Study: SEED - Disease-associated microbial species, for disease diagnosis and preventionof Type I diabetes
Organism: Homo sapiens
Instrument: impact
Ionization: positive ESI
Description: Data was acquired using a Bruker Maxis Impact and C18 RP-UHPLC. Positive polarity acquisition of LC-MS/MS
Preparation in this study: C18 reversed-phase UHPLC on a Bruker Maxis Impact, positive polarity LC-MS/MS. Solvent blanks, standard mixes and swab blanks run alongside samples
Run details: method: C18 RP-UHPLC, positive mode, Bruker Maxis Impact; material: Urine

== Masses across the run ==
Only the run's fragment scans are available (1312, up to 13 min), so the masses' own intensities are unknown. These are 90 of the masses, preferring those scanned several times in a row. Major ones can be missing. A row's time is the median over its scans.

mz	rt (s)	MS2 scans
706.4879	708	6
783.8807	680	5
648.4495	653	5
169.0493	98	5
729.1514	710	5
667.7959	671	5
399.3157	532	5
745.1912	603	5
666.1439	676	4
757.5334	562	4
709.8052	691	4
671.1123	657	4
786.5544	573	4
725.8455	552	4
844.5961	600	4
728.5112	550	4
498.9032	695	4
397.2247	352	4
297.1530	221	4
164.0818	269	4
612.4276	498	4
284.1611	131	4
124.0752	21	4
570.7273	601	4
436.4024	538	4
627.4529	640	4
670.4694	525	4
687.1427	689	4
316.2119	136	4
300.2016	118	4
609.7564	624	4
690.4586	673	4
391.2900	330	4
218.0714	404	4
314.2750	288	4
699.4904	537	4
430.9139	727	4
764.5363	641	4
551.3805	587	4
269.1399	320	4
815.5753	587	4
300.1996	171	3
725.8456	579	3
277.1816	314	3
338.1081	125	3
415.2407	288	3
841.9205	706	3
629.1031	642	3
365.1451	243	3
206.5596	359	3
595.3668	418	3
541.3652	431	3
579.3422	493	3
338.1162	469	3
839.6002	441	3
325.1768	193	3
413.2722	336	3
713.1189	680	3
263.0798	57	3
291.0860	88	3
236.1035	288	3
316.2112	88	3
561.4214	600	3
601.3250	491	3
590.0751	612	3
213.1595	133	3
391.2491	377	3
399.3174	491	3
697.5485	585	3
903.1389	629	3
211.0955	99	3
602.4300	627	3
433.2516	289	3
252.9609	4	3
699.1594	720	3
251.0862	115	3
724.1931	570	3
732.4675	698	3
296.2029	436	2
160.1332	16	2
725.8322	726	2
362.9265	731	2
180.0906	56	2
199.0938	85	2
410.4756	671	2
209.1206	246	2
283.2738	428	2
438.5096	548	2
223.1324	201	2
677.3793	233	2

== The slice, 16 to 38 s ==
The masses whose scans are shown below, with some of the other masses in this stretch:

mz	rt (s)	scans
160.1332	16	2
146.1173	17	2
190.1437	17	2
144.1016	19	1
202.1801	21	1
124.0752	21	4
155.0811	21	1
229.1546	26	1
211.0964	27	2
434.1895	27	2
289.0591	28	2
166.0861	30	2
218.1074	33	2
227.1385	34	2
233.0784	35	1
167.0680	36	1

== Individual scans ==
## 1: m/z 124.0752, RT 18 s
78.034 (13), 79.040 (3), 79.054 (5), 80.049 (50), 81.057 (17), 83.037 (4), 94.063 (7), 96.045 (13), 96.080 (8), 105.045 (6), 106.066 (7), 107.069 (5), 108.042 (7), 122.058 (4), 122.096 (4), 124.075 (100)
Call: Ion C7H10NO+, likely [M+H]+ of C7H9NO; structure open. Confidence 0.89.
Fragment ions:
- m/z 124.075 precursor
- m/z 106.066 C7H8N+ loss of H2O
- m/z 96.080 C6H10N+ loss of CO
- m/z 96.045 C5H6NO+ loss of C2H4
- m/z 94.063 C6H8N+ loss of CH2O
- m/z 80.049 C5H6N+ loss of C2H4O
- m/z 79.054 C6H7+ loss of CH3NO
- m/z 78.034 C5H4N+ loss of C2H6O

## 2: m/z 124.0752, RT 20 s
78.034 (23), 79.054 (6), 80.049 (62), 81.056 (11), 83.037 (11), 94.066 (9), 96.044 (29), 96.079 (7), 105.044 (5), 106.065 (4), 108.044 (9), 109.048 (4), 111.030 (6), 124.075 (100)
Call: Ion C7H10NO+, likely [M+H]+ of C7H9NO; structure open. This scan alone may not settle the call. Confidence 0.84.
Fragment ions:
- m/z 124.075 precursor
- m/z 108.044 C6H6NO+ loss of CH4
- m/z 106.065 C7H8N+ loss of H2O
- m/z 96.079 C6H10N+ loss of CO
- m/z 96.044 C5H6NO+ loss of C2H4
- m/z 94.066 C6H8N+ loss of CH2O
- m/z 80.049 C5H6N+ loss of C2H4O
- m/z 79.054 C6H7+ loss of CH3NO
- m/z 78.034 C5H4N+ loss of C2H6O

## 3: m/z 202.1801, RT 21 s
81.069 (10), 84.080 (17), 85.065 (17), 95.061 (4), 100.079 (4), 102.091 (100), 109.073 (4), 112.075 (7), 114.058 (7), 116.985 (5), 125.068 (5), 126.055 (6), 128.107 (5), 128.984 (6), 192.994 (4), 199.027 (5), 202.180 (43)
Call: Ion C11H24NO2+, likely [M+H]+ of C11H23NO2; structure open. Confidence 0.93.
Fragment ions:
- m/z 202.180 precursor
- m/z 128.107 C7H14NO+ loss of C4H10O
- m/z 102.091 C5H12NO+
- m/z 85.065 C5H9O+
- m/z 84.080 C5H10N+
- m/z 81.069 C6H9+
Structure candidates for C11H23NO2 [M+H]+, most likely first:
- 4-Hydroxy-1-(2-hydroxyethyl)-2,2,6,6-tetramethylpiperidine, CC1(C)CC(O)CC(C)(C)N1CCO 0.23
- none of these 0.77

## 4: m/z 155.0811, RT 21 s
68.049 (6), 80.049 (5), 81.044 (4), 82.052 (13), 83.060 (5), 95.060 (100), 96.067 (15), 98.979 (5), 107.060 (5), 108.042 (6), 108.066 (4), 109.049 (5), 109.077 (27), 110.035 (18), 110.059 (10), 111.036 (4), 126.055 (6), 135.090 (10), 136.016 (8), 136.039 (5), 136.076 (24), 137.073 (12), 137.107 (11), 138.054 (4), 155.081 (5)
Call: Ion C7H11N2O2+, likely [M+H]+ of C7H10N2O2; structure open. Confidence 0.80.
Fragment ions:
- m/z 155.081 precursor
- m/z 138.054 C7H8NO2+ loss of NH3
- m/z 137.073 C7H9N2O+ loss of H2O
- m/z 126.055 C6H8NO2+ loss of CH3N
- m/z 110.059 C6H8NO+ loss of CH3NO
- m/z 109.077 C6H9N2+ loss of CH2O2
- m/z 107.060 C6H7N2+ loss of CH4O2
- m/z 95.060 C5H7N2+ loss of C2H4O2
- m/z 83.060 C4H7N2+ loss of C3H4O2
- m/z 81.044 C4H5N2+ loss of C3H6O2
- m/z 80.049 C5H6N+ loss of C2H5NO2
- m/z 68.049 C4H6N+ loss of C3H5NO2

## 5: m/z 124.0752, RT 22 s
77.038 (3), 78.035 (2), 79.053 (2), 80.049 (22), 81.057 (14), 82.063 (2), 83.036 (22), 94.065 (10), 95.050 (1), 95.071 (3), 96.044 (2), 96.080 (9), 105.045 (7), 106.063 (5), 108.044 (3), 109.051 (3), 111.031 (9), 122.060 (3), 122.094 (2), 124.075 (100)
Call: Ion C7H10NO+, likely [M+H]+ of C7H9NO; structure open. Confidence 0.98.
Fragment ions:
- m/z 124.075 precursor
- m/z 108.044 C6H6NO+ loss of CH4
- m/z 96.080 C6H10N+ loss of CO
- m/z 96.044 C5H6NO+ loss of C2H4
- m/z 95.050 C6H7O+ loss of CH3N
- m/z 94.065 C6H8N+ loss of CH2O
- m/z 82.063 C5H8N+ loss of C2H2O
- m/z 80.049 C5H6N+ loss of C2H4O
- m/z 79.053 C6H7+ loss of CH3NO
- m/z 78.035 C5H4N+ loss of C2H6O
- m/z 77.038 C6H5+ loss of CH5NO

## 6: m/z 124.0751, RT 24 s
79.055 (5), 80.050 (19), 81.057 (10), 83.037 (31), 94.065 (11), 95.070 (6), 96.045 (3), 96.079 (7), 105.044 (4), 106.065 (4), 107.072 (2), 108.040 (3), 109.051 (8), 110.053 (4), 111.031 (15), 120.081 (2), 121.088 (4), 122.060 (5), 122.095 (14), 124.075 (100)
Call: Ion C7H10NO+, likely [M+H]+ of C7H9NO; structure open. Confidence 0.96. Likely class: Pyridines and derivatives.
Fragment ions:
- m/z 124.075 precursor
- m/z 106.065 C7H8N+ loss of H2O
- m/z 96.079 C6H10N+ loss of CO
- m/z 96.045 C5H6NO+ loss of C2H4
- m/z 94.065 C6H8N+ loss of CH2O
- m/z 80.050 C5H6N+ loss of C2H4O
- m/z 79.055 C6H7+ loss of CH3NO

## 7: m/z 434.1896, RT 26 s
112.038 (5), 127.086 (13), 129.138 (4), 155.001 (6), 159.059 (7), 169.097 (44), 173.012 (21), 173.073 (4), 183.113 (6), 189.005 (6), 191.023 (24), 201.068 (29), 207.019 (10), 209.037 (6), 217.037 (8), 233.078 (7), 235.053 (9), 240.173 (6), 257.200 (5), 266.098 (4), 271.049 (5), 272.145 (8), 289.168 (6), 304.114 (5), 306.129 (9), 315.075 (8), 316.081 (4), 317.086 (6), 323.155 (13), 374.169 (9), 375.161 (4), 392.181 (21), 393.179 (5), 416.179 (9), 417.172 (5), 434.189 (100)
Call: Ion C17H32N5O4S2+, likely [M+H]+ of C17H31N5O4S2; structure open. This scan alone may not settle the call. Confidence 0.81.
Fragment ions:
- m/z 434.189 precursor
- m/z 416.179 C17H30N5O3S2+ loss of H2O
- m/z 392.181 C15H30N5O3S2+ loss of C2H2O
- m/z 374.169 C15H28N5O2S2+ loss of C2H4O2
- m/z 315.075 C14H19O4S2+
- m/z 272.145 C12H22N3O2S+
- m/z 257.200 C12H25N4O2+
- m/z 240.173 C12H22N3O2+
- m/z 189.005 C7H9O2S2+
- m/z 183.113 C9H15N2O2+
- m/z 173.073 C7H13N2OS+
- m/z 173.012 C4H5N4O2S+
- m/z 169.097 C8H13N2O2+
- m/z 159.059 C6H11N2OS+
- m/z 155.001 C4H3N4OS+
- m/z 129.138 C7H17N2+

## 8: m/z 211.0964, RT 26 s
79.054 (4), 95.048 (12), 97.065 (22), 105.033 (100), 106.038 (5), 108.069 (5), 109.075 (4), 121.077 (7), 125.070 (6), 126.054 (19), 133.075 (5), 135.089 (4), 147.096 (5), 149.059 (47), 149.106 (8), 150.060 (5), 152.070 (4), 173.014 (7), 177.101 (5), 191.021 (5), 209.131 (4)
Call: Ion C11H15O4+, likely [M+H]+ of C11H14O4; structure open. Confidence 0.86.
Fragment ions:
- m/z 149.059 C9H9O2+ loss of C2H6O2
- m/z 105.033 C7H5O+
- m/z 97.065 C6H9O+
- m/z 95.048 C6H7O+
- m/z 79.054 C6H7+
Structure candidates for C11H14O4 [M+H]+, most likely first:
- 2-(2-Hydroxyethoxy)ethyl benzoate, O=C(OCCOCCO)c1ccccc1 0.39
- (2-hydroxy-3-methoxypropyl) benzoate, COCC(O)COC(=O)c1ccccc1 0.06
- 2-(1-hydroxyethoxy)ethyl benzoate, CC(O)OCCOC(=O)c1ccccc1 0.04
- 2-(methoxymethoxy)ethyl benzoate, COCOCCOC(=O)c1ccccc1 0.03
- none of these 0.48

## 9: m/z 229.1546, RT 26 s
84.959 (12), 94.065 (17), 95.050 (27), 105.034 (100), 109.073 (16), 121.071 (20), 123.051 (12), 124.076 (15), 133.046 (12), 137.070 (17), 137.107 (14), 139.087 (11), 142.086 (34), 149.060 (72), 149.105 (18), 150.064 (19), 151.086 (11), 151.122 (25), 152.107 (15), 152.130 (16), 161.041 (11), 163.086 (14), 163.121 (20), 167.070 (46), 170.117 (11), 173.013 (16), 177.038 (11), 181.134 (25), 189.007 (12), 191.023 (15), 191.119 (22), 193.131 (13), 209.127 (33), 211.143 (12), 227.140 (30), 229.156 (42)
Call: Best ion formula, uncertain: C11H21N2O3+. This scan alone may not settle the call. Confidence 0.76.
Fragment ions:
- m/z 229.156 precursor
- m/z 211.143 C11H19N2O2+ loss of H2O
- m/z 193.131 C11H17N2O+ loss of 2 H2O
- m/z 181.134 C10H17N2O+ loss of CH4O2
- m/z 170.117 C9H16NO2+ loss of C2H5NO
- m/z 163.121 C10H15N2+
- m/z 163.086 C9H11N2O+
- m/z 152.107 C9H14NO+ loss of C2H7NO2
- m/z 151.122 C9H15N2+ loss of C2H6O3
- m/z 151.086 C8H11N2O+
- m/z 142.086 C7H12NO2+ loss of C4H9NO
- m/z 139.087 C7H11N2O+ loss of C4H10O2
- m/z 137.107 C8H13N2+ loss of C3H8O3
- m/z 124.076 C7H10NO+
- m/z 105.034 C7H5O+
- m/z 95.050 C6H7O+
- m/z 94.065 C6H8N+

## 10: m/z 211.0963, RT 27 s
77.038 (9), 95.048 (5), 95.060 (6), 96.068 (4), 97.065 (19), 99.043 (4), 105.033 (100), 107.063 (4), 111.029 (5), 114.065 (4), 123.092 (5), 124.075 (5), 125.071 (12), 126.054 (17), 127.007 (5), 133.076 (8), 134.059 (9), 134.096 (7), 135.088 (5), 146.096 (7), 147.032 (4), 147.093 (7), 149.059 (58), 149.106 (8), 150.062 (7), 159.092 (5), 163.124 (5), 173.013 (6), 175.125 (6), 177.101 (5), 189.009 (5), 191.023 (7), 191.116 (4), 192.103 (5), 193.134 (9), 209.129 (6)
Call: Ion C11H15O4+, likely [M+H]+ of C11H14O4; structure open. Confidence 0.81.
Fragment ions:
- m/z 149.059 C9H9O2+ loss of C2H6O2
- m/z 105.033 C7H5O+
- m/z 99.043 C5H7O2+
- m/z 97.065 C6H9O+
- m/z 95.048 C6H7O+
- m/z 77.038 C6H5+
Structure candidates for C11H14O4 [M+H]+, most likely first:
- 2-(2-Hydroxyethoxy)ethyl benzoate, O=C(OCCOCCO)c1ccccc1 0.39
- 2-(1-hydroxyethoxy)ethyl benzoate, CC(O)OCCOC(=O)c1ccccc1 0.04
- 2-(methoxymethoxy)ethyl benzoate, COCOCCOC(=O)c1ccccc1 0.04
- none of these 0.53

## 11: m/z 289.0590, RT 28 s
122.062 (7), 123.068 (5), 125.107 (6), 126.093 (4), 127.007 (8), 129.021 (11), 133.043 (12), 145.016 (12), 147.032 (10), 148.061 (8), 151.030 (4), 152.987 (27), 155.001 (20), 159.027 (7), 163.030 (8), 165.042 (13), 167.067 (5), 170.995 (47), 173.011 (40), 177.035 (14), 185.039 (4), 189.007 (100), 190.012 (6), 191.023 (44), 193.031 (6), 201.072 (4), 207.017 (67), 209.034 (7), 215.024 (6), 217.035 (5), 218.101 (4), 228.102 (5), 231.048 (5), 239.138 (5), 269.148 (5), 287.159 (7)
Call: Likely metal adduct ion. Confidence 0.63.

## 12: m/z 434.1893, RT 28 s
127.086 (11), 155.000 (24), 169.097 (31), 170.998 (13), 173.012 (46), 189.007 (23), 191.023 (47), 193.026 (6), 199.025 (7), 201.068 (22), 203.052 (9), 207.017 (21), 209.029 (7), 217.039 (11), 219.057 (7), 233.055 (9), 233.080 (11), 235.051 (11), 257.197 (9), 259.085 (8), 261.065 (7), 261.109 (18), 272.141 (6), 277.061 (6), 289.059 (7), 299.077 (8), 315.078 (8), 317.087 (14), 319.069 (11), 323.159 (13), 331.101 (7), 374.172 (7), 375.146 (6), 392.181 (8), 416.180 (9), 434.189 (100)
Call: Ion C17H32N5O4S2+, likely [M+H]+ of C17H31N5O4S2; structure open. This scan alone may not settle the call. Confidence 0.81.
Fragment ions:
- m/z 434.189 precursor
- m/z 416.180 C17H30N5O3S2+ loss of H2O
- m/z 392.181 C15H30N5O3S2+ loss of C2H2O
- m/z 374.172 C15H28N5O2S2+ loss of C2H4O2
- m/z 323.159 C12H27N4O2S2+
- m/z 299.077 C14H19O3S2+
- m/z 289.059 C12H17O4S2+
- m/z 261.109 C11H21N2OS2+
- m/z 257.197 C12H25N4O2+
- m/z 203.052 C12H11OS+
- m/z 189.007 C4H5N4O3S+
- m/z 173.012 C4H5N4O2S+
- m/z 170.998 C4H3N4O2S+
- m/z 169.097 C8H13N2O2+
- m/z 127.086 C6H11N2O+

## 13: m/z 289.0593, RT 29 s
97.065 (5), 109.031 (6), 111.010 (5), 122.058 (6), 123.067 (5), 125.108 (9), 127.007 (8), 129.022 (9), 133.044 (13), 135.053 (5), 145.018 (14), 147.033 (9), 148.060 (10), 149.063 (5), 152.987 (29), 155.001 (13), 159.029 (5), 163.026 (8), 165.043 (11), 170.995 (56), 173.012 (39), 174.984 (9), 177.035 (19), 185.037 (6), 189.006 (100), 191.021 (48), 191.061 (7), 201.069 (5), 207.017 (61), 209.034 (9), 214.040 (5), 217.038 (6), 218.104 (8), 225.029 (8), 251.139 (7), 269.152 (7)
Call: Likely metal adduct ion. Confidence 0.63.

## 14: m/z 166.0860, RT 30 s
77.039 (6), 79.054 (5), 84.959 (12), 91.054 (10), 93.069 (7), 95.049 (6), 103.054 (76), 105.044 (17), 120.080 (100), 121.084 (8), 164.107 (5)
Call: Level 3: C9H11NO2 | [M+H]+ | Phenylalanine or isomer | NC(Cc1ccccc1)C(=O)O.
Fragment ions:
- m/z 120.080 C8H10N+ loss of CH2O2
- m/z 103.054 C8H7+ loss of CH5NO2
- m/z 95.049 C6H7O+ loss of C3H5NO
- m/z 93.069 C7H9+ loss of C2H3NO2
- m/z 91.054 C7H7+ loss of C2H5NO2
- m/z 79.054 C6H7+ loss of C3H5NO2

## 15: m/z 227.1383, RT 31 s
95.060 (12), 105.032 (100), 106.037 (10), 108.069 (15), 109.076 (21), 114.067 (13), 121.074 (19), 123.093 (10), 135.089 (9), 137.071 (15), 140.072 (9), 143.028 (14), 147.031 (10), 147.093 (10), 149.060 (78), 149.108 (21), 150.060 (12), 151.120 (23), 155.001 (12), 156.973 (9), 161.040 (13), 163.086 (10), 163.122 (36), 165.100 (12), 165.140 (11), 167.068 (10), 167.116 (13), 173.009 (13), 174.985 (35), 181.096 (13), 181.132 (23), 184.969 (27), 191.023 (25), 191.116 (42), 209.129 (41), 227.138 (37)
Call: Best ion formula, uncertain: C11H19N2O3+. This scan alone may not settle the call. Confidence 0.71.
Fragment ions:
- m/z 227.138 precursor
- m/z 209.129 C11H17N2O2+ loss of H2O
- m/z 191.116 C11H15N2O+ loss of 2 H2O
- m/z 181.132 C10H17N2O+ loss of CH2O2
- m/z 181.096 C9H13N2O2+ loss of C2H6O
- m/z 167.116 C9H15N2O+ loss of C2H4O2
- m/z 165.140 C10H17N2+ loss of CH2O3
- m/z 163.122 C10H15N2+ loss of CH2O2 + H2O
- m/z 163.086 C9H11N2O+
- m/z 149.108 C9H13N2+ loss of C2H6O3
- m/z 149.060 C9H9O2+
- m/z 147.093 C9H11N2+
- m/z 140.072 C7H10NO2+ loss of C4H9NO
- m/z 137.071 C7H9N2O+ loss of C4H10O2
- m/z 123.093 C7H11N2+
- m/z 109.076 C6H9N2+
- m/z 105.032 C7H5O+
- m/z 95.060 C5H7N2+

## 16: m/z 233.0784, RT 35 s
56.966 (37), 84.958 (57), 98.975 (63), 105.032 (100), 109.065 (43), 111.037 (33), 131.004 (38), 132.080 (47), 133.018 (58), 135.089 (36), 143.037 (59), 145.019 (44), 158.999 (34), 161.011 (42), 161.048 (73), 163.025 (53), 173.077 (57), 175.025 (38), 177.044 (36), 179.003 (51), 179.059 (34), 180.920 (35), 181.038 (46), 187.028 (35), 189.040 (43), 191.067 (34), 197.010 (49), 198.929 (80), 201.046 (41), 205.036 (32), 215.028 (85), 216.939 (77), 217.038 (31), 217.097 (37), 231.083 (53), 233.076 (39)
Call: Best ion formula, uncertain: C11H14NaO4+. Another ion of the same compound would help confirm this. Much of the strong signal is not assigned to this ion.

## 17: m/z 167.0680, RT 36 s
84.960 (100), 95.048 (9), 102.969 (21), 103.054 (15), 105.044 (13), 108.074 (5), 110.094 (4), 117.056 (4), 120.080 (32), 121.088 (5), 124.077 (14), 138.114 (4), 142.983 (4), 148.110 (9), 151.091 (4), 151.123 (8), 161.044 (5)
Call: Likely inorganic or metal-containing ion. This scan alone may not settle the call. Confidence 0.76.

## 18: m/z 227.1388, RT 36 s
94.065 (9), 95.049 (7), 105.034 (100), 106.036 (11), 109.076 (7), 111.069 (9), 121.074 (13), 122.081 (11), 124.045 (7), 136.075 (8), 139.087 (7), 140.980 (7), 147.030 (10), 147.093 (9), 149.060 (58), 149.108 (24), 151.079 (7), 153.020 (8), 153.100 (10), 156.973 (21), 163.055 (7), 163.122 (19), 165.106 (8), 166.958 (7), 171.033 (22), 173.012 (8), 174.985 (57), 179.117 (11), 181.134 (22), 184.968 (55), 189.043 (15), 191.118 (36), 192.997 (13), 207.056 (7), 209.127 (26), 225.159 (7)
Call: Best ion formula, uncertain: C11H19N2O3+. Confidence 0.54.
Fragment ions:
- m/z 209.127 C11H17N2O2+ loss of H2O
- m/z 191.118 C11H15N2O+ loss of 2 H2O
- m/z 181.134 C10H17N2O+ loss of CH2O2
- m/z 179.117 C10H15N2O+ loss of CH4O2
- m/z 163.122 C10H15N2+ loss of CH2O2 + H2O
- m/z 149.108 C9H13N2+ loss of C2H6O3
- m/z 149.060 C9H9O2+
- m/z 147.093 C9H11N2+
- m/z 139.087 C7H11N2O+ loss of C4H8O2
- m/z 136.075 C8H10NO+ loss of C3H9NO2
- m/z 122.081 C4H12NO3+
- m/z 109.076 C6H9N2+
- m/z 105.034 C7H5O+
- m/z 95.049 C6H7O+
- m/z 94.065 C6H8N+

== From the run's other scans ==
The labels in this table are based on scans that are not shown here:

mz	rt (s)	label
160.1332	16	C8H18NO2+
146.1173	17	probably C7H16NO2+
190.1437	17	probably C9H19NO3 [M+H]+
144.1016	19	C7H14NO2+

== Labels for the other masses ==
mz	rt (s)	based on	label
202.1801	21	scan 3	probably C11H23NO2 [M+H]+
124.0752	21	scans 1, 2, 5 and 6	probably C7H9NO [M+H]+
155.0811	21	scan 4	probably C7H10N2O2 [M+H]+
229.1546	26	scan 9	tentatively C11H21N2O3+
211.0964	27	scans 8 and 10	probably C11H14O4 [M+H]+
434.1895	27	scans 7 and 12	probably C17H31N5O4S2 [M+H]+
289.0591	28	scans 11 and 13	probably a metal adduct ion
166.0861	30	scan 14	tentatively Phenylalanine or an isomer, C9H11NO2 [M+H]+
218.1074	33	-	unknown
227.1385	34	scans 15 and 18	tentatively C11H19N2O3+
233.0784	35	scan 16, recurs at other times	tentatively C11H14NaO4+ (the spectrum may be mixed) (perhaps background, or a peak's tail)
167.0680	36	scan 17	probably an inorganic or metal-containing ion